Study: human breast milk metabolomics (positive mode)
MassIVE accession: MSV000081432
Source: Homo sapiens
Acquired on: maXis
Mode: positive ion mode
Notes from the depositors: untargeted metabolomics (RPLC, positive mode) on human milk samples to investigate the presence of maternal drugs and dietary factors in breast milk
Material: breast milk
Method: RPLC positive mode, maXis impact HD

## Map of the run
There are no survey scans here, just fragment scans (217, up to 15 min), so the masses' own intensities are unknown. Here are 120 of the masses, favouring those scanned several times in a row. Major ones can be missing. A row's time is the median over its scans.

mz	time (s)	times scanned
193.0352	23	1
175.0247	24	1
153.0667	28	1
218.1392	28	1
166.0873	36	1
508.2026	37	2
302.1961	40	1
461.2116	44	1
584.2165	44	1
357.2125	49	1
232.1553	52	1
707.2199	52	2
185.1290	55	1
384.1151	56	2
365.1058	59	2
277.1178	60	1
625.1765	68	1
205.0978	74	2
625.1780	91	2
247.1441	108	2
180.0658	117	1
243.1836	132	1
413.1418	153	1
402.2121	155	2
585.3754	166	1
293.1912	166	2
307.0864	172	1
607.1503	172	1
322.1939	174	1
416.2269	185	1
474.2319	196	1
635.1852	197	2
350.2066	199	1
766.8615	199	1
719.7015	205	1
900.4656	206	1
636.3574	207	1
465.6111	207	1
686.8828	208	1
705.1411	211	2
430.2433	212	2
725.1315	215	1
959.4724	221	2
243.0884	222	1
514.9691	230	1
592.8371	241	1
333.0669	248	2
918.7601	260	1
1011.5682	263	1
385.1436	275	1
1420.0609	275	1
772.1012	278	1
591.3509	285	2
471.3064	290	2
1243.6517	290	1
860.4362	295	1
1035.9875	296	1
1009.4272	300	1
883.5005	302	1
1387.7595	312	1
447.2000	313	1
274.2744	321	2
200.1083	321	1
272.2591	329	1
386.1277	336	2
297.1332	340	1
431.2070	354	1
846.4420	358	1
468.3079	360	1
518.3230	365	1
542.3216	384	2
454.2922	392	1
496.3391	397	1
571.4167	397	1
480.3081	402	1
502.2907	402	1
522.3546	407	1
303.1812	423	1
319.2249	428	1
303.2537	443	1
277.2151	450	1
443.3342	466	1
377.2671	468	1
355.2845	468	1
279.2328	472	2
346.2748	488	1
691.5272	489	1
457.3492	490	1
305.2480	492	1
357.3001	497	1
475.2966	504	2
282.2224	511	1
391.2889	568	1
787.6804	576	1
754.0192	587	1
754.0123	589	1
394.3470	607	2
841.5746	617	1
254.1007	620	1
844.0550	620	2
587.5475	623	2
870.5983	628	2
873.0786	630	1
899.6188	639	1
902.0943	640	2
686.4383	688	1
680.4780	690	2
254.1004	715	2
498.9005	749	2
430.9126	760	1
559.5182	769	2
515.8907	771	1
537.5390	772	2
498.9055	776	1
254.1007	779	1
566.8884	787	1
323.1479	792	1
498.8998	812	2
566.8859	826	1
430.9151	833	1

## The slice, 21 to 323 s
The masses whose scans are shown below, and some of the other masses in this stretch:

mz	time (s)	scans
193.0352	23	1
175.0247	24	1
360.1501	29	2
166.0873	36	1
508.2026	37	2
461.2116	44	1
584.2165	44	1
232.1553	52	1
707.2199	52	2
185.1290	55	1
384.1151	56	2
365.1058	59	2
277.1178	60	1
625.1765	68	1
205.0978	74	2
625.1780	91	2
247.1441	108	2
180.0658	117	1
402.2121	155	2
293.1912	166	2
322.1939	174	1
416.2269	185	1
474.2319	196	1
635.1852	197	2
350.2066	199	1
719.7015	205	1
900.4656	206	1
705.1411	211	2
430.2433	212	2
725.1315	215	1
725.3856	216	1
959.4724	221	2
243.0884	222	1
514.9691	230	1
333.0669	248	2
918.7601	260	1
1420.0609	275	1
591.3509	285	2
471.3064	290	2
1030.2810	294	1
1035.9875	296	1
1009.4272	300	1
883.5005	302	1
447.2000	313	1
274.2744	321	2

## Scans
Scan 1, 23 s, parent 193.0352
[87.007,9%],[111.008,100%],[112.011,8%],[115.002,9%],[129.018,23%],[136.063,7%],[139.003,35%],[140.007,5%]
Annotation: Tentative: Citric acid (C6H8O7, [M+H]+), O=C(O)CC(O)(CC(=O)O)C(=O)O, or a close isomer.
Peaks: 87.007 = C3H3O3+; 111.008 = C5H3O3+; 115.002 = C4H3O4+ (C2H6O3 lost); 129.018 = C5H5O4+ (CH2O2 + H2O lost)

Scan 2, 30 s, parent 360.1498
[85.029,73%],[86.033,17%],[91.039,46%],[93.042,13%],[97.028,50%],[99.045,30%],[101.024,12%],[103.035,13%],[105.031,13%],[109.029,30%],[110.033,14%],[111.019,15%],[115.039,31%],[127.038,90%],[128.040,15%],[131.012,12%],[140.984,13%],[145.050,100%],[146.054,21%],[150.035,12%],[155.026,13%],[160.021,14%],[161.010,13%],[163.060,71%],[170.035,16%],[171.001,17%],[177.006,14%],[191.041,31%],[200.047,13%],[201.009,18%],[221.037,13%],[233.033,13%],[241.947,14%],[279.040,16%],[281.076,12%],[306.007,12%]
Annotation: Ion C12H26NO11+, likely [M+NH4]+ of C12H22O11; structure open. (p = 0.90).
Peaks: 85.029 = C4H5O2+; 91.039 = C3H7O3+; 97.028 = C5H5O2+; 99.045 = C5H7O2+; 101.024 = C4H5O3+; 109.029 = C6H5O2+; 115.039 = C5H7O3+; 127.038 = C6H7O3+; 145.050 = C6H9O4+; 161.010 = C5H5O6+; 163.060 = C6H11O5+

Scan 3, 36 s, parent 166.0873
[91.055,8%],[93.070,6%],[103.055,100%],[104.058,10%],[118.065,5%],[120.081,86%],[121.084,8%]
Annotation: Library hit: Phenylalanine; C9H11NO2; [M+H]+; NC(Cc1ccccc1)C(=O)O.
Peaks: 91.055 = C7H7+ benzyl/tropylium; 93.070 = C7H9+ from *Cc1ccccc1; 103.055 = C8H7+ (CH5NO2 lost); 120.081 = C8H10N+ phenylalanine immonium

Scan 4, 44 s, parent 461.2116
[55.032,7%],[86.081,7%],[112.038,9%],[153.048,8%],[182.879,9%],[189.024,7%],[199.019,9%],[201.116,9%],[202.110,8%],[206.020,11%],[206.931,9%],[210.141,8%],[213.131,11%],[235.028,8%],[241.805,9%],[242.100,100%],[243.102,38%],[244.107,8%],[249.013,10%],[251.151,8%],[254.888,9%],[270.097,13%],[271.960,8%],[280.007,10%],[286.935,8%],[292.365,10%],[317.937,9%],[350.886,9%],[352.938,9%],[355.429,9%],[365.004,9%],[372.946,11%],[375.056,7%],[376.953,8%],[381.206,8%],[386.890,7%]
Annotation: [2M+Na]+ of C9H17NO5; best candidate, uncertain: pantothenic acid, CC(C)(CO)C(O)C(=O)NCCC(=O)O. Another ion of the same compound would help confirm this. (p = 0.52).
Peaks: 242.100 = C9H17NNaO5+; 270.097 = C10H17NNaO6+

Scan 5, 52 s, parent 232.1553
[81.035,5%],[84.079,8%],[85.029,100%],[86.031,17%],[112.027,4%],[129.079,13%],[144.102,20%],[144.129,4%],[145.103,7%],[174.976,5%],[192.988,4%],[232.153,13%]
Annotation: Ion formula C11H22NO4+; adduct and structure open. (p = 0.99). Class: Fatty Acyls.
Peaks: 85.029 = C4H5O2+; 144.102 = C7H14NO2+ (C4H8O2 lost); 232.153 = precursor

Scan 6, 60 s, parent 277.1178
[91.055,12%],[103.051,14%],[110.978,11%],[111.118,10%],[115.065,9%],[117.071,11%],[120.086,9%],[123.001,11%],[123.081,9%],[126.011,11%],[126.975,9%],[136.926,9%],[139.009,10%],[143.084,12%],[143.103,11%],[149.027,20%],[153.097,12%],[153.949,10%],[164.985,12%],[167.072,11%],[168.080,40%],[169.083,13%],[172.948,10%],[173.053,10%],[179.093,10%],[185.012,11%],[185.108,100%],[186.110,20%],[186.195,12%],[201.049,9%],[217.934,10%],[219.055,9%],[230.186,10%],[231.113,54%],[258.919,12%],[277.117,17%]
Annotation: Best ion formula, uncertain: C14H17N2O4+. (p = 0.54).
Peaks: 91.055 = C7H7+; 103.051 = C3H7N2O2+; 117.071 = C9H9+; 123.081 = C8H11O+; 167.072 = C9H11O3+; 168.080 = C12H10N+; 185.108 = C12H13N2+ (C2H4O4 lost); 231.113 = C13H15N2O2+ (CH2O2 lost); 277.117 = precursor

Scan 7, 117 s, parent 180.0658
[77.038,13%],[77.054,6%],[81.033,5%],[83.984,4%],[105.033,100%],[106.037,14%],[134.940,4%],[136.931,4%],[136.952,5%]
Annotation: Ion formula C9H10NO3+; adduct and structure open. (p = 0.99).
Peaks: 77.038 = C6H5+; 81.033 = C5H5O+ (C4H5NO2 lost); 105.033 = C7H5O+ (C2H5NO2 lost)

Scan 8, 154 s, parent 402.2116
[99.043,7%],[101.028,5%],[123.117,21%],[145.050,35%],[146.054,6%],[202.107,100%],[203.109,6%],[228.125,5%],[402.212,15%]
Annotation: Ion C19H32NO8+, likely [M+H]+ of C19H31NO8; structure open. (p = 0.94).
Structure candidates for C19H31NO8 [M+H]+, most likely first: CC1(C)CC(OC(=O)CCC(=O)O)CC(C)(C)N1CCOC(=O)CCC(=O)O (in silico) (0.22); something else (0.78)
Peaks: 99.043 = C5H7O2+; 123.117 = C9H15+; 145.050 = C6H9O4+; 202.107 = C9H16NO4+; 228.125 = C11H18NO4+; 402.212 = precursor

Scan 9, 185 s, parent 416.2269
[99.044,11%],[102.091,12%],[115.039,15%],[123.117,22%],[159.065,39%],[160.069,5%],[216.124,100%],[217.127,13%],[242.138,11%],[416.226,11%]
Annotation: Ion C20H34NO8+, likely [M+H]+ of C20H33NO8; structure open. (p = 0.95).
Structure candidates for C20H33NO8 [M+H]+, most likely first: COC(=O)CCC(=O)OCCN1C(C)(C)CC(OC(=O)CCC(=O)O)CC1(C)C (in silico) (0.17); something else (0.83)
Peaks: 99.044 = C5H7O2+; 102.091 = C5H12NO+; 115.039 = C5H7O3+; 123.117 = C9H15+; 159.065 = C7H11O4+; 216.124 = C10H18NO4+; 242.138 = C12H20NO4+; 416.226 = precursor

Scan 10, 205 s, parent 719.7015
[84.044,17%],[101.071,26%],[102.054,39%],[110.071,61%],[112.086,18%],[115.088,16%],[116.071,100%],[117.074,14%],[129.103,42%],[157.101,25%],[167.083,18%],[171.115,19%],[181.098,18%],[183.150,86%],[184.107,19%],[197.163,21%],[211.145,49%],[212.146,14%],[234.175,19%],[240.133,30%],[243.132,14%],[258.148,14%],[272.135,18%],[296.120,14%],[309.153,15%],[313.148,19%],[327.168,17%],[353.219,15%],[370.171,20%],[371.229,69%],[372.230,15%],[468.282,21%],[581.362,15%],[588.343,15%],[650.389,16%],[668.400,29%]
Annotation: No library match. Formula: undetermined. Small ions: 116.071 C5H10NO2+, 115.088 C5H11N2O+, 102.054 C4H8NO2+, 101.071 C4H9N2O+.

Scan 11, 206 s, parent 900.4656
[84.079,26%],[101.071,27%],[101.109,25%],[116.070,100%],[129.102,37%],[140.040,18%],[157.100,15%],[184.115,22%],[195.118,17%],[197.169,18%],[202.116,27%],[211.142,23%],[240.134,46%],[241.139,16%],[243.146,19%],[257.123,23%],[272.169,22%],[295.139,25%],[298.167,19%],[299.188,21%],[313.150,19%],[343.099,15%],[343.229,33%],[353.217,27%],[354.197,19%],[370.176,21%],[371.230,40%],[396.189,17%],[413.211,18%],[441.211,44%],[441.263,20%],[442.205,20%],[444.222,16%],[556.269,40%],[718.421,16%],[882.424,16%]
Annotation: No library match. Formula: undetermined. Small ions: 116.070 C5H10NO2+, 101.109 C5H13N2+, 101.071 C4H9N2O+.

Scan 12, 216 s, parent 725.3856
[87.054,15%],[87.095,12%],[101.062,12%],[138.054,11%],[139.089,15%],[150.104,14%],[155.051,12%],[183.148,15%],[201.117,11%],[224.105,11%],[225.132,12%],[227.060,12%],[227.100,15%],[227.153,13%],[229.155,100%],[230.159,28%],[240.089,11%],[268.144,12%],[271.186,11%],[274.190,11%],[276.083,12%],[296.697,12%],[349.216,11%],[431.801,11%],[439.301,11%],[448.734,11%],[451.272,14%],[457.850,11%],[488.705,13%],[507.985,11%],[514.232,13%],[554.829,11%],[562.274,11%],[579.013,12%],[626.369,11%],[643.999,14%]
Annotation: Ion C39H47F2N10O2+; neutral C39H46F2N10O2, RDBE 21; structure open.
Peaks: 138.054 = C7H8NO2+; 139.089 = C4H12FN2O2+; 155.051 = C8H8FO2+; 224.105 = C8H11FN7+

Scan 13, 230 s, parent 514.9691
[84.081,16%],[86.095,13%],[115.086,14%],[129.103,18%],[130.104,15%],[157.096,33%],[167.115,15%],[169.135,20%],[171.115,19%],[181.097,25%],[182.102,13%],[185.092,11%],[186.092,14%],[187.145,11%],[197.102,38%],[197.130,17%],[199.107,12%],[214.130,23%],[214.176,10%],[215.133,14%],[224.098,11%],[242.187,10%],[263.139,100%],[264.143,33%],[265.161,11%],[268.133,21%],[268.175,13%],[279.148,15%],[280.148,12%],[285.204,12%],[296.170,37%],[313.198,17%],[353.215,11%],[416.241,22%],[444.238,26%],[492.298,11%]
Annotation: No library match. Formula: undetermined. Small ions: 115.086 C5H11N2O+, 84.081 C5H10N+. Possible markers: 84.081 (lysine or pipecolate immonium).

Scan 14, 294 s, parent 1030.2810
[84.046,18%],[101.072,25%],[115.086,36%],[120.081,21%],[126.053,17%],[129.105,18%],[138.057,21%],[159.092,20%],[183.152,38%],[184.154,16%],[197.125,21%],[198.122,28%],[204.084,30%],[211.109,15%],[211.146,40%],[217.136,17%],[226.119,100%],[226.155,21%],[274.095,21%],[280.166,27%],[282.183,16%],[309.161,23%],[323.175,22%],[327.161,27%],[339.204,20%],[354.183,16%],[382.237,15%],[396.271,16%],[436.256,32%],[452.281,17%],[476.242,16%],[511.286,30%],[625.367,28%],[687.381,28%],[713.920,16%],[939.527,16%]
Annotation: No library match. Formula: undetermined. Small ions: 115.086 C5H11N2O+, 101.072 C4H9N2O+, 84.046 C4H6NO+. Possible markers: 84.046 (glutamate or glutamine fragment).

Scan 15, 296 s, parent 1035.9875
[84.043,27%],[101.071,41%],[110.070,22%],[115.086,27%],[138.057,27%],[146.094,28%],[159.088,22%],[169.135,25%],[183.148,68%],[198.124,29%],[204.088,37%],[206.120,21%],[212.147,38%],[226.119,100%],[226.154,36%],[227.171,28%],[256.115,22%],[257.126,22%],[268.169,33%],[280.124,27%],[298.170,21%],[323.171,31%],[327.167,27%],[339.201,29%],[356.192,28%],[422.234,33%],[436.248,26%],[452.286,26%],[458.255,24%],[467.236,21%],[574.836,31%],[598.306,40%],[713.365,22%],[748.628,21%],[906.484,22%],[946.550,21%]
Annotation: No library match. Formula: undetermined. Small ions: 169.135 C9H17N2O+, 115.086 C5H11N2O+, 101.071 C4H9N2O+.

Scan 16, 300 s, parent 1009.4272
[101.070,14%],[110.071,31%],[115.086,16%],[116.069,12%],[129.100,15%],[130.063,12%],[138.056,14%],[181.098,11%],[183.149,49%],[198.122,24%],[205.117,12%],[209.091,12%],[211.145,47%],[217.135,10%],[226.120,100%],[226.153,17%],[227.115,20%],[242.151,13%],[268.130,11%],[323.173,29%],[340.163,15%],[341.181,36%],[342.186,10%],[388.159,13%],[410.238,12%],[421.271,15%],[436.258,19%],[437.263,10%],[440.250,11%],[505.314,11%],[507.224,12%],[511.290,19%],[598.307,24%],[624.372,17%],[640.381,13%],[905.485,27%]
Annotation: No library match. Formula: undetermined. Small ions: 116.069 C5H10NO2+, 115.086 C5H11N2O+, 101.070 C4H9N2O+.

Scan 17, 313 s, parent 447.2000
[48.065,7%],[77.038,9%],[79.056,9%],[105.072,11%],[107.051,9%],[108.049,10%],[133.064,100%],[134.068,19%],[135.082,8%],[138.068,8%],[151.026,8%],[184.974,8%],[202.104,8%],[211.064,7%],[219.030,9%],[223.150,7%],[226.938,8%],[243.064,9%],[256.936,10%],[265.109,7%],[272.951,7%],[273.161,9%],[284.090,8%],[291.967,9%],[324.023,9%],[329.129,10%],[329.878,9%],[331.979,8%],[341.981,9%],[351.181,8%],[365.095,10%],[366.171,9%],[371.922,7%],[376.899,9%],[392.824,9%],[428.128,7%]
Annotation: Best ion formula, uncertain: C24H31O8+. This scan alone may not settle the call. (p = 0.80).
Peaks: 77.038 = C6H5+; 79.056 = C6H7+; 105.072 = C8H9+; 107.051 = C7H7O+; 133.064 = C9H9O+; 135.082 = C9H11O+; 151.026 = C4H7O6+; 219.030 = C11H7O5+; 223.150 = C17H19+; 243.064 = C14H11O4+; 265.109 = C14H17O5+; 351.181 = C19H27O6+ (C5H4O2 lost)

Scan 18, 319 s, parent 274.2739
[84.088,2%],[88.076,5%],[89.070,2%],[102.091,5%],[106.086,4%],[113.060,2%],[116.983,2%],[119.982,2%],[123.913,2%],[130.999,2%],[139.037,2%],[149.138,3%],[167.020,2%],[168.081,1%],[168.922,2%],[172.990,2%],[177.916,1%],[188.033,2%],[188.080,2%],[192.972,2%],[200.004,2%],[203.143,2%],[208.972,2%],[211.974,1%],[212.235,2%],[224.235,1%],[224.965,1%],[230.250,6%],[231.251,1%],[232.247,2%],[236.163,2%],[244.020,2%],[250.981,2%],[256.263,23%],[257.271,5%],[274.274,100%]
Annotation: Ion formula C16H36NO2+; adduct and structure open. (p = 0.91).
Structure candidates, most likely first: Lauryldiethanolamine, CCCCCCCCCCCCN(CCO)CCO as [M+H]+ (0.14); Palmitic acid, CCCCCCCCCCCCCCCC(=O)O as [M+NH4]+ (0.11); something else (0.75)
Peaks: 88.076 = C4H10NO+; 102.091 = C5H12NO+; 106.086 = C4H12NO2+; 230.250 = C14H32NO+ (C2H4O lost); 256.263 = C16H34NO+ (H2O lost); 274.274 = precursor

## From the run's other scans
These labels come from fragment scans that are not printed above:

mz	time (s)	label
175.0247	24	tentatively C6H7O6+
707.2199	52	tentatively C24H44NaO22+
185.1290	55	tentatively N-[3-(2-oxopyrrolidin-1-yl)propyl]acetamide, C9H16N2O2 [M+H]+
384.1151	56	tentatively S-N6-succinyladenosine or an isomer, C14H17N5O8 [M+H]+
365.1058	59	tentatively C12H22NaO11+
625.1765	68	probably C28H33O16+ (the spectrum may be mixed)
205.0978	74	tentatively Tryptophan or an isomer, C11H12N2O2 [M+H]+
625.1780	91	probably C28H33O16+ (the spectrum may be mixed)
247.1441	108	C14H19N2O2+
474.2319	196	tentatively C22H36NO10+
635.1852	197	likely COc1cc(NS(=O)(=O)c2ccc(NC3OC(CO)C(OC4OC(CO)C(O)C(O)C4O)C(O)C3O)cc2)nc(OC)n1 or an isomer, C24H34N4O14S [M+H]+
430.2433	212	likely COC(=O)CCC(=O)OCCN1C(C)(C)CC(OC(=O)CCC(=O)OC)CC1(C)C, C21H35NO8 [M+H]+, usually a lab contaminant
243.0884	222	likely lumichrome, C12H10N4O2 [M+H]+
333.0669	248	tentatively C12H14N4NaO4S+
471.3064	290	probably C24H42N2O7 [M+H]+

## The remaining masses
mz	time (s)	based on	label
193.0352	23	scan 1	tentatively Citric acid or an isomer, C6H8O7 [M+H]+
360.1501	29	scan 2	probably C12H22O11 [M+NH4]+
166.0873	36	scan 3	putatively Phenylalanine, C9H11NO2 [M+H]+
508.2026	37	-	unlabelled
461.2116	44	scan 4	tentatively pantothenic acid, C9H17NO5 [2M+Na]+
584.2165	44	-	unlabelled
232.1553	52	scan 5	C11H22NO4+
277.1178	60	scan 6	tentatively C14H17N2O4+
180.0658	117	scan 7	C9H10NO3+
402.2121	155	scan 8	probably C19H31NO8 [M+H]+
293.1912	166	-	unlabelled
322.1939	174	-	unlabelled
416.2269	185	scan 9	probably C20H33NO8 [M+H]+
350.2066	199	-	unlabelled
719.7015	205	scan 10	unlabelled
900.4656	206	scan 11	unlabelled
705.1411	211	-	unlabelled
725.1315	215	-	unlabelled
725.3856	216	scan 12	C39H47F2N10O2+
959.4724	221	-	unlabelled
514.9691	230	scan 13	unlabelled
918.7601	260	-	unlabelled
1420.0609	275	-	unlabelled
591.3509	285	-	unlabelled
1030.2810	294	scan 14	unlabelled
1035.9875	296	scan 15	unlabelled
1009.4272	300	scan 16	unlabelled
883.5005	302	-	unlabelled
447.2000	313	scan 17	tentatively C24H31O8+
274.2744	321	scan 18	C16H36NO2+